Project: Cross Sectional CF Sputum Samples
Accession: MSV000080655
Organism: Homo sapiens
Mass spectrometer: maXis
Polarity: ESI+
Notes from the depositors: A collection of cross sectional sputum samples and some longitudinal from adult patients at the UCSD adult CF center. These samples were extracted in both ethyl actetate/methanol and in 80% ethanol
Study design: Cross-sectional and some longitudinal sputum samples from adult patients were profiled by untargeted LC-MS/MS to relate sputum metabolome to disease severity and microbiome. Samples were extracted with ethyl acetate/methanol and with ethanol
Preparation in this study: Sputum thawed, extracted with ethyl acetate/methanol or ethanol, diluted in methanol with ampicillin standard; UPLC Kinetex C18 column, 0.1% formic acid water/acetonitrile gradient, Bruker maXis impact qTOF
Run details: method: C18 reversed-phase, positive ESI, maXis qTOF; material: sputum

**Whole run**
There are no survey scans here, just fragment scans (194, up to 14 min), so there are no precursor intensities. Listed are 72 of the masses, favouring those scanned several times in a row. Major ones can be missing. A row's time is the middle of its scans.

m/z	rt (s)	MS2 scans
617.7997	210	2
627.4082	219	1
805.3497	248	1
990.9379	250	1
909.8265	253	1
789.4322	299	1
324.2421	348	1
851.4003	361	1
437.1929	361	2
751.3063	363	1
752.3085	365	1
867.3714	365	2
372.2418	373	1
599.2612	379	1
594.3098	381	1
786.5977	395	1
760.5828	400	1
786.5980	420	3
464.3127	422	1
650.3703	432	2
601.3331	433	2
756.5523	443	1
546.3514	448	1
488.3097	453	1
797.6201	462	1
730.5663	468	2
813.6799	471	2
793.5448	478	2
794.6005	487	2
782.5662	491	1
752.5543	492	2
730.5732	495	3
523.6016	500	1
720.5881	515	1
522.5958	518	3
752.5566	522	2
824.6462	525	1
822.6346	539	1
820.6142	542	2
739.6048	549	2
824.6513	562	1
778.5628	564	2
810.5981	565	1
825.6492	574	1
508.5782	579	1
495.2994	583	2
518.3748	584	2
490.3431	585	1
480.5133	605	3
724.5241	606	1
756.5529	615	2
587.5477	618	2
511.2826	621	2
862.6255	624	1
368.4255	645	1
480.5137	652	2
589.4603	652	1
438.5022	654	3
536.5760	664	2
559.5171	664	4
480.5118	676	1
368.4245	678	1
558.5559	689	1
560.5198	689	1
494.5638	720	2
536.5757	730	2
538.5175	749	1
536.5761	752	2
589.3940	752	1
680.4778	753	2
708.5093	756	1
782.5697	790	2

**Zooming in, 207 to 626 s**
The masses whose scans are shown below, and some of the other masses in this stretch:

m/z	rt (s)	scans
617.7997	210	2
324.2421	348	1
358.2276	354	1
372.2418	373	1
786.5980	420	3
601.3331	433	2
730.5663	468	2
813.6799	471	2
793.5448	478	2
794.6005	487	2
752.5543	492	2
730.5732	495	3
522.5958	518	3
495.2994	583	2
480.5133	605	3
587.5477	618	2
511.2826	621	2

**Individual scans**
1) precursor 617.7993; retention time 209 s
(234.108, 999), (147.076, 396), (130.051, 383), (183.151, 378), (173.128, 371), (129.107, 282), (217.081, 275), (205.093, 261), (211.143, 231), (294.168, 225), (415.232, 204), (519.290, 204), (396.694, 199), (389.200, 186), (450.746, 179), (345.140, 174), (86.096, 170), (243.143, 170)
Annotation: Low-mass fragments fit 147.076 C5H11N2O3+, 130.051 C5H8NO3+, 86.096 C5H12N+. Commonly read as 86.096 (leucine or isoleucine immonium), though other structures fit.

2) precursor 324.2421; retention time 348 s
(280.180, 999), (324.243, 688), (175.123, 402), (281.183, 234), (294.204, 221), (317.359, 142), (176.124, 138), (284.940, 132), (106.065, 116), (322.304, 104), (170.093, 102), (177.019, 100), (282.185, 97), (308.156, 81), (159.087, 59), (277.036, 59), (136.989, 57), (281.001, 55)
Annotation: Likely 4-[4-(diethylamino)benzenecarboximidoyl]-N,N-diethylaniline, CCN(CC)c1ccc(C(=N)c2ccc(N(CC)CC)cc2)cc1 (C21H29N3, [M+H]+). Confidence 0.75.
Peak assignments:
- m/z 106.065 C7H8N+
- m/z 175.123 C11H15N2+ (piece *C(=N)c1ccc(N(CC)CC)cc1)
- m/z 280.180 C18H22N3+ loss of C3H8
- m/z 324.243 precursor
Chance of each structure for C21H29N3 [M+H]+:
- 4-[4-(diethylamino)benzenecarboximidoyl]-N,N-diethylaniline, CCN(CC)c1ccc(C(=N)c2ccc(N(CC)CC)cc2)cc1, p=0.75
- not listed, p=0.25

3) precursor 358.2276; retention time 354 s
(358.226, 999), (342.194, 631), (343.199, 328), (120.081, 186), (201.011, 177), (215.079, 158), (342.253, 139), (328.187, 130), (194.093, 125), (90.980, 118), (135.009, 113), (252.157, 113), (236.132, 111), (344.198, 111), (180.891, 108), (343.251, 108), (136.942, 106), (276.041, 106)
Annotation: Ion formula probably C24H28N3+. Some main peaks are unassigned, so the spectrum may be mixed.

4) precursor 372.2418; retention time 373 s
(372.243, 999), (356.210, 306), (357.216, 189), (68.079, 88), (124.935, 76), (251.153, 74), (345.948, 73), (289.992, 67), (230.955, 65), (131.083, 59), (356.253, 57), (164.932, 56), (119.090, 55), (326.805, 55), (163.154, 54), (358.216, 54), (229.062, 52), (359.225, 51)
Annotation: Composition C25H30N3+; not identified further.

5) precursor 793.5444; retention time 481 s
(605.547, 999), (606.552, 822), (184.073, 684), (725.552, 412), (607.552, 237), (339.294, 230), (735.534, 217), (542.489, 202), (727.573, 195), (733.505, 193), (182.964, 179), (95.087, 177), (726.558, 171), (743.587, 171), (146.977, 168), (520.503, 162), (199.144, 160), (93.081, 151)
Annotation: Low-mass fragments fit 95.087 C7H11+.

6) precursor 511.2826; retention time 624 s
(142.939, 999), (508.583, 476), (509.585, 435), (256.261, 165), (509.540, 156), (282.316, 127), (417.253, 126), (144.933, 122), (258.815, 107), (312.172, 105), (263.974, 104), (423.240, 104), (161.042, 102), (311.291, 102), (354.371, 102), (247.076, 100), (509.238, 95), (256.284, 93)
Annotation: Unassigned.

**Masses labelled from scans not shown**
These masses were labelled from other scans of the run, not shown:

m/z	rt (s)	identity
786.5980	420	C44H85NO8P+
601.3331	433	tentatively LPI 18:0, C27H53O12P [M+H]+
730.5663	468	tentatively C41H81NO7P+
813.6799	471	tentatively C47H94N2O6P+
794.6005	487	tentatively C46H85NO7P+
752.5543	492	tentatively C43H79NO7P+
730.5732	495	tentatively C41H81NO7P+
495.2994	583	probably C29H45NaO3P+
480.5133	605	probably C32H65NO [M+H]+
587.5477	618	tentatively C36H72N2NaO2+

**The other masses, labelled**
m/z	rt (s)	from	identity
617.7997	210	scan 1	unknown
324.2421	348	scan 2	likely 4-[4-(diethylamino)benzenecarboximidoyl]-N,N-diethylaniline, C21H29N3 [M+H]+, usually a lab contaminant
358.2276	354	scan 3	tentatively C24H28N3+ (the spectrum may be mixed)
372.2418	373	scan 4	probably C25H30N3+
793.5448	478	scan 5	unknown
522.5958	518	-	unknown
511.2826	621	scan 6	unknown